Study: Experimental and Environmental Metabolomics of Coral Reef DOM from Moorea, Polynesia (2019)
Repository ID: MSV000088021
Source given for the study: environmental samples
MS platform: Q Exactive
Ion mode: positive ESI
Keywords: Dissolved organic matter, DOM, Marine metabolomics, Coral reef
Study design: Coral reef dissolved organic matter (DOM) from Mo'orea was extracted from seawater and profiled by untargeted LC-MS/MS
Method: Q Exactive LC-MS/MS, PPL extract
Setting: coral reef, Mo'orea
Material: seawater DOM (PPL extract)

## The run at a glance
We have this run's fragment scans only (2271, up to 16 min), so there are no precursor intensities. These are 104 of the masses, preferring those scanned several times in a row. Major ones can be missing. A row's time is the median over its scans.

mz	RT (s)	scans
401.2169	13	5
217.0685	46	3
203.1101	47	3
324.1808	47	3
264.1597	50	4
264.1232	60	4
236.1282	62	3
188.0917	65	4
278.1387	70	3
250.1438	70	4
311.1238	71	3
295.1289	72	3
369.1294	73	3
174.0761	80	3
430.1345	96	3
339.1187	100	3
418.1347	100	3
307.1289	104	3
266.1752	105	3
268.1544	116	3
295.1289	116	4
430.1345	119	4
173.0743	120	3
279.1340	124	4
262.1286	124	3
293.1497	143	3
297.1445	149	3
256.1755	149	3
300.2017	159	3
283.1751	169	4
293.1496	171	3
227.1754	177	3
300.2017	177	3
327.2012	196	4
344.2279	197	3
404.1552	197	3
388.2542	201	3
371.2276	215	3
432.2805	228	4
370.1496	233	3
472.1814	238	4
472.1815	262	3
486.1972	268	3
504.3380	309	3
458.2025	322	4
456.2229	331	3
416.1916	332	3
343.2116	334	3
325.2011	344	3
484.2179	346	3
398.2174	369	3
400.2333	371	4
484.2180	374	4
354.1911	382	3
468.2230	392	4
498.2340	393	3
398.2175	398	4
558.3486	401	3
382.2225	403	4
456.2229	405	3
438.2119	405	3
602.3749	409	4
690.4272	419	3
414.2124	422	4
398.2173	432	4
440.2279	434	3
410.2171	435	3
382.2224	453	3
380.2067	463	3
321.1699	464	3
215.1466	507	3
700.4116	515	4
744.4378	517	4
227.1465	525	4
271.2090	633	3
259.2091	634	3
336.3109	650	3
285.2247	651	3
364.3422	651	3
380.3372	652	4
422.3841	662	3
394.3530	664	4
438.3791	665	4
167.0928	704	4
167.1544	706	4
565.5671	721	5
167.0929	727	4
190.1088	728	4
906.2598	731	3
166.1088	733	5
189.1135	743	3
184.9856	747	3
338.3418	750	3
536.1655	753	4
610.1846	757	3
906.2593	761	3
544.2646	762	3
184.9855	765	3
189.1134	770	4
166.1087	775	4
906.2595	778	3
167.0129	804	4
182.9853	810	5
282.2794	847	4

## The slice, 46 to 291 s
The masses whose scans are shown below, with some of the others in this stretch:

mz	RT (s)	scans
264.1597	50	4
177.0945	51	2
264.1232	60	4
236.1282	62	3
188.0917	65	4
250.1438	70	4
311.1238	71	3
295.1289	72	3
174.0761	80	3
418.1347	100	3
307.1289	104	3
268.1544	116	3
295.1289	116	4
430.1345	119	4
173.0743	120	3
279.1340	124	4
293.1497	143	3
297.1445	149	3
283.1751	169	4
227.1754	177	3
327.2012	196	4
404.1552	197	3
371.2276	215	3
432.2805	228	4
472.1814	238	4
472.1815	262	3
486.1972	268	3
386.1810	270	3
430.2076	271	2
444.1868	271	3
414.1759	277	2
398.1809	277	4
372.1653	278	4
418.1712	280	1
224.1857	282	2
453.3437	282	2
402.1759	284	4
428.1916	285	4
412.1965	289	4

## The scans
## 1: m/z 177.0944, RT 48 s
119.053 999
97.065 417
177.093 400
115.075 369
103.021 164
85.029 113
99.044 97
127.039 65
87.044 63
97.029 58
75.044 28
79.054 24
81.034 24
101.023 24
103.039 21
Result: Likely formula C8H16O2S ([M+H]+, ion C8H17O2S+). Confidence 0.76.
Peak assignments: 85.029 = C4H5O2+ | 87.044 = C4H7O2+ | 97.065 = C6H9O+ | 99.044 = C5H7O2+ | 103.021 = C4H7OS+ | 115.075 = C6H11O2+ | 119.053 = C5H11OS+ | 177.093 = C8H17O2S+ (precursor)

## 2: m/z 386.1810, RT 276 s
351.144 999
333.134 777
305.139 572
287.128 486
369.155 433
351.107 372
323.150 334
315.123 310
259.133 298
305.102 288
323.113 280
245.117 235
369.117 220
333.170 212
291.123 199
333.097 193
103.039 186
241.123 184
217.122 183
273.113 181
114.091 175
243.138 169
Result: The ion is C18H28NO8+. Confidence 1.00.
Peak assignments: 103.039 = C4H7O3+ | 217.122 = C14H17O2+ | 241.123 = C16H17O2+ | 243.138 = C16H19O2+ | 245.117 = C15H17O3+ | 259.133 = C16H19O3+ | 273.113 = C16H17O4+ | 287.128 = C17H19O4+ | 291.123 = C16H19O5+ | 305.102 = C16H17O6+ | 305.139 = C17H21O5+ | 315.123 = C18H19O5+ | 323.113 = C16H19O7+ | 323.150 = C17H23O6+ | 333.134 = C18H21O6+ | 351.144 = C18H23O7+ | 369.155 = C18H25O8+

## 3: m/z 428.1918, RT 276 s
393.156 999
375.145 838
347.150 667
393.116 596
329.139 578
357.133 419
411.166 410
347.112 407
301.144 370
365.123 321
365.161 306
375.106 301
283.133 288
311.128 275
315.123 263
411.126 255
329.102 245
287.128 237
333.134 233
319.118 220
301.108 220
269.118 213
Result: Likely formula C20H26O9 ([M+NH4]+, ion C20H30NO9+). Confidence 0.99.
Peak assignments: 269.118 = C17H17O3+ | 283.133 = C18H19O3+ | 287.128 = C17H19O4+ | 301.108 = C17H17O5+ | 301.144 = C18H21O4+ | 311.128 = C19H19O4+ | 315.123 = C18H19O5+ | 319.118 = C17H19O6+ | 329.102 = C18H17O6+ | 329.139 = C19H21O5+ | 333.134 = C18H21O6+ | 347.112 = C18H19O7+ | 347.150 = C19H23O6+ | 357.133 = C20H21O6+ | 365.123 = C18H21O8+ | 365.161 = C19H25O7+ | 375.145 = C20H23O7+ | 393.156 = C20H25O8+ | 411.166 = C20H27O9+

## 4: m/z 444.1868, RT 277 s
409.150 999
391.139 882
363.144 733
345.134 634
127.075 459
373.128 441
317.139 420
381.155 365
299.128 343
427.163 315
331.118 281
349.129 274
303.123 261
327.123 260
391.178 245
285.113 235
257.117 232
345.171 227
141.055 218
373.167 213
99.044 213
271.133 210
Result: Likely formula C20H26O10 ([M+NH4]+, ion C20H30NO10+). Confidence 0.96.
Peak assignments: 99.044 = C5H7O2+ | 127.075 = C7H11O2+ | 141.055 = C7H9O3+ | 271.133 = C17H19O3+ | 285.113 = C17H17O4+ | 299.128 = C18H19O4+ | 303.123 = C17H19O5+ | 317.139 = C18H21O5+ | 327.123 = C19H19O5+ | 331.118 = C18H19O6+ | 345.134 = C19H21O6+ | 349.129 = C18H21O7+ | 363.144 = C19H23O7+ | 373.128 = C20H21O7+ | 381.155 = C19H25O8+ | 391.139 = C20H23O8+ | 409.150 = C20H25O9+

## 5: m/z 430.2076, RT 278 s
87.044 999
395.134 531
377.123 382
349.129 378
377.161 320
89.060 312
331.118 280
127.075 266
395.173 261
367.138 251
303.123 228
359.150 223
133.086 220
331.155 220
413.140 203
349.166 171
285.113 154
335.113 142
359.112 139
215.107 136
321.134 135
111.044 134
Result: Likely formula C20H28O9 ([M+NH4]+, ion C20H32NO9+). Confidence 0.91.
Chance of each structure for C20H28O9 [M+NH4]+: COC1C2OC(=O)C(C2(O)C(C)C)C2(O)C3OC3C3(CC(C(C)O)C(=O)O3)C12C (in silico): 6% | COC1C(O)C2C(=C3C(O)C(O)C4(CC(C(C)O)C(=O)O4)C31C)C(=O)OC2(C)C: 4% | none of these: 90%
Peak assignments: 87.044 = C4H7O2+ | 89.060 = C4H9O2+ | 111.044 = C6H7O2+ | 127.075 = C7H11O2+ | 133.086 = C6H13O3+ | 215.107 = C14H15O2+ | 285.113 = C17H17O4+ | 303.123 = C17H19O5+ | 321.134 = C17H21O6+ | 331.118 = C18H19O6+ | 331.155 = C19H23O5+ | 335.113 = C17H19O7+ | 349.129 = C18H21O7+ | 359.150 = C20H23O6+ | 367.138 = C18H23O8+

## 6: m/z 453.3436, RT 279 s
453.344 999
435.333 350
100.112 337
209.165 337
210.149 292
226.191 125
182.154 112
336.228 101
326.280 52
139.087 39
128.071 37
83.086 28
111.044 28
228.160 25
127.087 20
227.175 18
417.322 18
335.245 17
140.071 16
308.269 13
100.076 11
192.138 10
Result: The ion is C24H45N4O4+. Confidence 1.00.
Peak assignments: 83.086 = C6H11+ | 100.112 = C6H14N+ | 111.044 = C6H7O2+ | 127.087 = C6H11N2O+ | 128.071 = C6H10NO2+ | 139.087 = C7H11N2O+ | 140.071 = C7H10NO2+ | 182.154 = C11H20NO+ | 209.165 = C12H21N2O+ | 210.149 = C12H20NO2+ | 226.191 = C12H24N3O+ | 227.175 = C12H23N2O2+ | 228.160 = C12H22NO3+ | 326.280 = C18H36N3O2+ | 335.245 = C18H31N4O2+ | 336.228 = C18H30N3O3+ | 417.322 = C24H41N4O2+ | 435.333 = C24H43N4O3+ | 453.344 = C24H45N4O4+ (precursor)

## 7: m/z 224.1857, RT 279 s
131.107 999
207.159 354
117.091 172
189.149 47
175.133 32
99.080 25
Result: Likely formula C10H22O4 ([M+NH4]+, ion C10H26NO4+). Confidence 0.99.
Chance of each structure for C10H22O4 [M+NH4]+: COCC(C)OCC(C)OCC(C)O: 8% | 3-[3-(3-methoxypropoxy)propoxy]propan-1-ol, COCCCOCCCOCCCO: 7% | 1-[1-(2-methoxypropoxy)propan-2-yloxy]propan-2-ol, COC(C)COCC(C)OCC(C)O: 7% | 1-[2-(2-methoxypropoxy)propoxy]propan-2-ol, COC(C)COC(C)COCC(C)O: 3% | none of these: 75%
Peak assignments: 117.091 = C6H13O2+ | 131.107 = C7H15O2+ | 189.149 = C10H21O3+ | 207.159 = C10H23O4+

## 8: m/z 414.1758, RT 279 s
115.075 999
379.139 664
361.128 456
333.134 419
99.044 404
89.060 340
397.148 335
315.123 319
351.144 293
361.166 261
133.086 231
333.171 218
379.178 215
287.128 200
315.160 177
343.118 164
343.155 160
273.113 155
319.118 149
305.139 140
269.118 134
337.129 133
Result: Likely formula C19H24O9 ([M+NH4]+, ion C19H28NO9+). Confidence 0.95.
Peak assignments: 89.060 = C4H9O2+ | 99.044 = C5H7O2+ | 115.075 = C6H11O2+ | 133.086 = C6H13O3+ | 269.118 = C17H17O3+ | 273.113 = C16H17O4+ | 287.128 = C17H19O4+ | 305.139 = C17H21O5+ | 315.123 = C18H19O5+ | 319.118 = C17H19O6+ | 333.134 = C18H21O6+ | 337.129 = C17H21O7+ | 343.118 = C19H19O6+ | 351.144 = C18H23O7+ | 361.128 = C19H21O7+ | 379.139 = C19H23O8+ | 397.148 = C19H25O9+

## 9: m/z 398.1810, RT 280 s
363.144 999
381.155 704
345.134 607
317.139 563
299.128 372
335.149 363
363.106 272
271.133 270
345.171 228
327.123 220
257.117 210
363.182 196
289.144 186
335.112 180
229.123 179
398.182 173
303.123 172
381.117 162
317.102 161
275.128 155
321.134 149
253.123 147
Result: Likely formula C19H24O8 ([M+NH4]+, ion C19H28NO8+). Confidence 0.98.
Peak assignments: 229.123 = C15H17O2+ | 253.123 = C17H17O2+ | 257.117 = C16H17O3+ | 271.133 = C17H19O3+ | 275.128 = C16H19O4+ | 289.144 = C17H21O4+ | 299.128 = C18H19O4+ | 303.123 = C17H19O5+ | 317.102 = C17H17O6+ | 317.139 = C18H21O5+ | 321.134 = C17H21O6+ | 327.123 = C19H19O5+ | 335.112 = C17H19O7+ | 335.149 = C18H23O6+ | 345.134 = C19H21O6+ | 363.144 = C19H23O7+ | 381.155 = C19H25O8+ | 398.182 = C19H28NO8+ (precursor)

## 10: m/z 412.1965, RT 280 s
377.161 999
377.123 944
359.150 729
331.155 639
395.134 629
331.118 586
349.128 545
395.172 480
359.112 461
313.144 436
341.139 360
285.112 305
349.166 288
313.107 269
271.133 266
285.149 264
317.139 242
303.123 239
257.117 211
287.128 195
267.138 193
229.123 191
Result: Likely formula C20H26O8 ([M+NH4]+, ion C20H30NO8+). Confidence 0.94.
Peak assignments: 229.123 = C15H17O2+ | 267.138 = C18H19O2+ | 271.133 = C17H19O3+ | 285.112 = C17H17O4+ | 285.149 = C18H21O3+ | 287.128 = C17H19O4+ | 303.123 = C17H19O5+ | 313.107 = C18H17O5+ | 313.144 = C19H21O4+ | 317.139 = C18H21O5+ | 331.118 = C18H19O6+ | 331.155 = C19H23O5+ | 341.139 = C20H21O5+ | 349.128 = C18H21O7+ | 349.166 = C19H25O6+ | 359.150 = C20H23O6+ | 377.161 = C20H25O7+

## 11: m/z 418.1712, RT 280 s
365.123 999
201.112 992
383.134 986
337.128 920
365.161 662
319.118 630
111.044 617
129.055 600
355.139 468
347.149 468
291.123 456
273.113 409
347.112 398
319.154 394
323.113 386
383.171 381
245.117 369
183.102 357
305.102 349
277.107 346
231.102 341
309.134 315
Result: Likely formula C18H24O10 ([M+NH4]+, ion C18H28NO10+). Confidence 0.94.
Peak assignments: 111.044 = C6H7O2+ | 129.055 = C6H9O3+ | 183.102 = C10H15O3+ | 201.112 = C10H17O4+ | 245.117 = C15H17O3+ | 273.113 = C16H17O4+ | 277.107 = C15H17O5+ | 291.123 = C16H19O5+ | 305.102 = C16H17O6+ | 309.134 = C16H21O6+ | 319.118 = C17H19O6+ | 323.113 = C16H19O7+ | 337.128 = C17H21O7+ | 347.112 = C18H19O7+ | 355.139 = C17H23O8+ | 365.123 = C18H21O8+ | 383.134 = C18H23O9+

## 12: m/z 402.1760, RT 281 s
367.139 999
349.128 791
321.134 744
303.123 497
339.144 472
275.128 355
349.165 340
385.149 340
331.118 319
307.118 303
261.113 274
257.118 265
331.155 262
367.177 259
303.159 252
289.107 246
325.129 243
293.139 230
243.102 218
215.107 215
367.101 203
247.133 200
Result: Likely formula C18H24O9 ([M+NH4]+, ion C18H28NO9+). Confidence 0.97.
Peak assignments: 215.107 = C14H15O2+ | 243.102 = C15H15O3+ | 247.133 = C15H19O3+ | 257.118 = C16H17O3+ | 261.113 = C15H17O4+ | 275.128 = C16H19O4+ | 289.107 = C16H17O5+ | 293.139 = C16H21O5+ | 303.123 = C17H19O5+ | 307.118 = C16H19O6+ | 321.134 = C17H21O6+ | 325.129 = C16H21O7+ | 331.118 = C18H19O6+ | 339.144 = C17H23O7+ | 349.128 = C18H21O7+ | 367.139 = C18H23O8+ | 385.149 = C18H25O9+

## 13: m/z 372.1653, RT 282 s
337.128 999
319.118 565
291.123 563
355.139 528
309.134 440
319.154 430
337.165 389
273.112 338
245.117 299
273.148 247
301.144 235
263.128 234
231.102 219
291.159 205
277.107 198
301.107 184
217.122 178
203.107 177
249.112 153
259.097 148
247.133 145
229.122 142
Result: Likely formula C17H22O8 ([M+NH4]+, ion C17H26NO8+). Confidence 0.97.
Peak assignments: 203.107 = C13H15O2+ | 217.122 = C14H17O2+ | 229.122 = C15H17O2+ | 231.102 = C14H15O3+ | 245.117 = C15H17O3+ | 247.133 = C15H19O3+ | 249.112 = C14H17O4+ | 259.097 = C15H15O4+ | 263.128 = C15H19O4+ | 273.112 = C16H17O4+ | 277.107 = C15H17O5+ | 291.123 = C16H19O5+ | 301.107 = C17H17O5+ | 309.134 = C16H21O6+ | 319.118 = C17H19O6+ | 337.128 = C17H21O7+ | 355.139 = C17H23O8+

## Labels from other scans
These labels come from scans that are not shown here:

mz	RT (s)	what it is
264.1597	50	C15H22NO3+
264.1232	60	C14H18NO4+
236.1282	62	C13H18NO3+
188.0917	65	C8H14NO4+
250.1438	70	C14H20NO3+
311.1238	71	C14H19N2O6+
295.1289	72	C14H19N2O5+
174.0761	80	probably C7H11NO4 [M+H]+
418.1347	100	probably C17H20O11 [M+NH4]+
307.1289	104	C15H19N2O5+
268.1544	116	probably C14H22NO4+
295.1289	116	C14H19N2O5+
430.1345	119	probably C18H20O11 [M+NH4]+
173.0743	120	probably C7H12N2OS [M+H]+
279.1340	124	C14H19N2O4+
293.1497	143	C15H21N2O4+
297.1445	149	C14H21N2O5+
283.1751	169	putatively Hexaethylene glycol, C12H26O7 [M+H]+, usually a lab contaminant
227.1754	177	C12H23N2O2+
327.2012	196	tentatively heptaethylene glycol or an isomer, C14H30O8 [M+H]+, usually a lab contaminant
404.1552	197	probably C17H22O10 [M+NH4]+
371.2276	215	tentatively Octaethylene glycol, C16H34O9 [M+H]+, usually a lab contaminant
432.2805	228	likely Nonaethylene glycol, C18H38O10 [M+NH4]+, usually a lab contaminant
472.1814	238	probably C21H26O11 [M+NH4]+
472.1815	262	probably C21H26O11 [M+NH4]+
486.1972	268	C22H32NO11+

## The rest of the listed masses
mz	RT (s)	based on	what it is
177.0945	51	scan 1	probably C8H16O2S [M+H]+
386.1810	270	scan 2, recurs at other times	C18H28NO8+ (perhaps background, or a peak's tail)
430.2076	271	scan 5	probably C20H28O9 [M+NH4]+
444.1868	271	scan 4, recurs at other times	probably C20H26O10 [M+NH4]+ (perhaps background, or a peak's tail)
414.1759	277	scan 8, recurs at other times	probably C19H24O9 [M+NH4]+ (perhaps background, or a peak's tail)
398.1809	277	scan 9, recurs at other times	probably C19H24O8 [M+NH4]+ (perhaps background, or a peak's tail)
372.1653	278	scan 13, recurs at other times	probably C17H22O8 [M+NH4]+ (perhaps background, or a peak's tail)
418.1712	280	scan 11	probably C18H24O10 [M+NH4]+
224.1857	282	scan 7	probably C10H22O4 [M+NH4]+
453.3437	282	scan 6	C24H45N4O4+
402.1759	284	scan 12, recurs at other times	probably C18H24O9 [M+NH4]+ (perhaps background, or a peak's tail)
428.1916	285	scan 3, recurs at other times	probably C20H26O9 [M+NH4]+ (perhaps background, or a peak's tail)
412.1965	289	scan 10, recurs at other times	probably C20H26O8 [M+NH4]+ (perhaps background, or a peak's tail)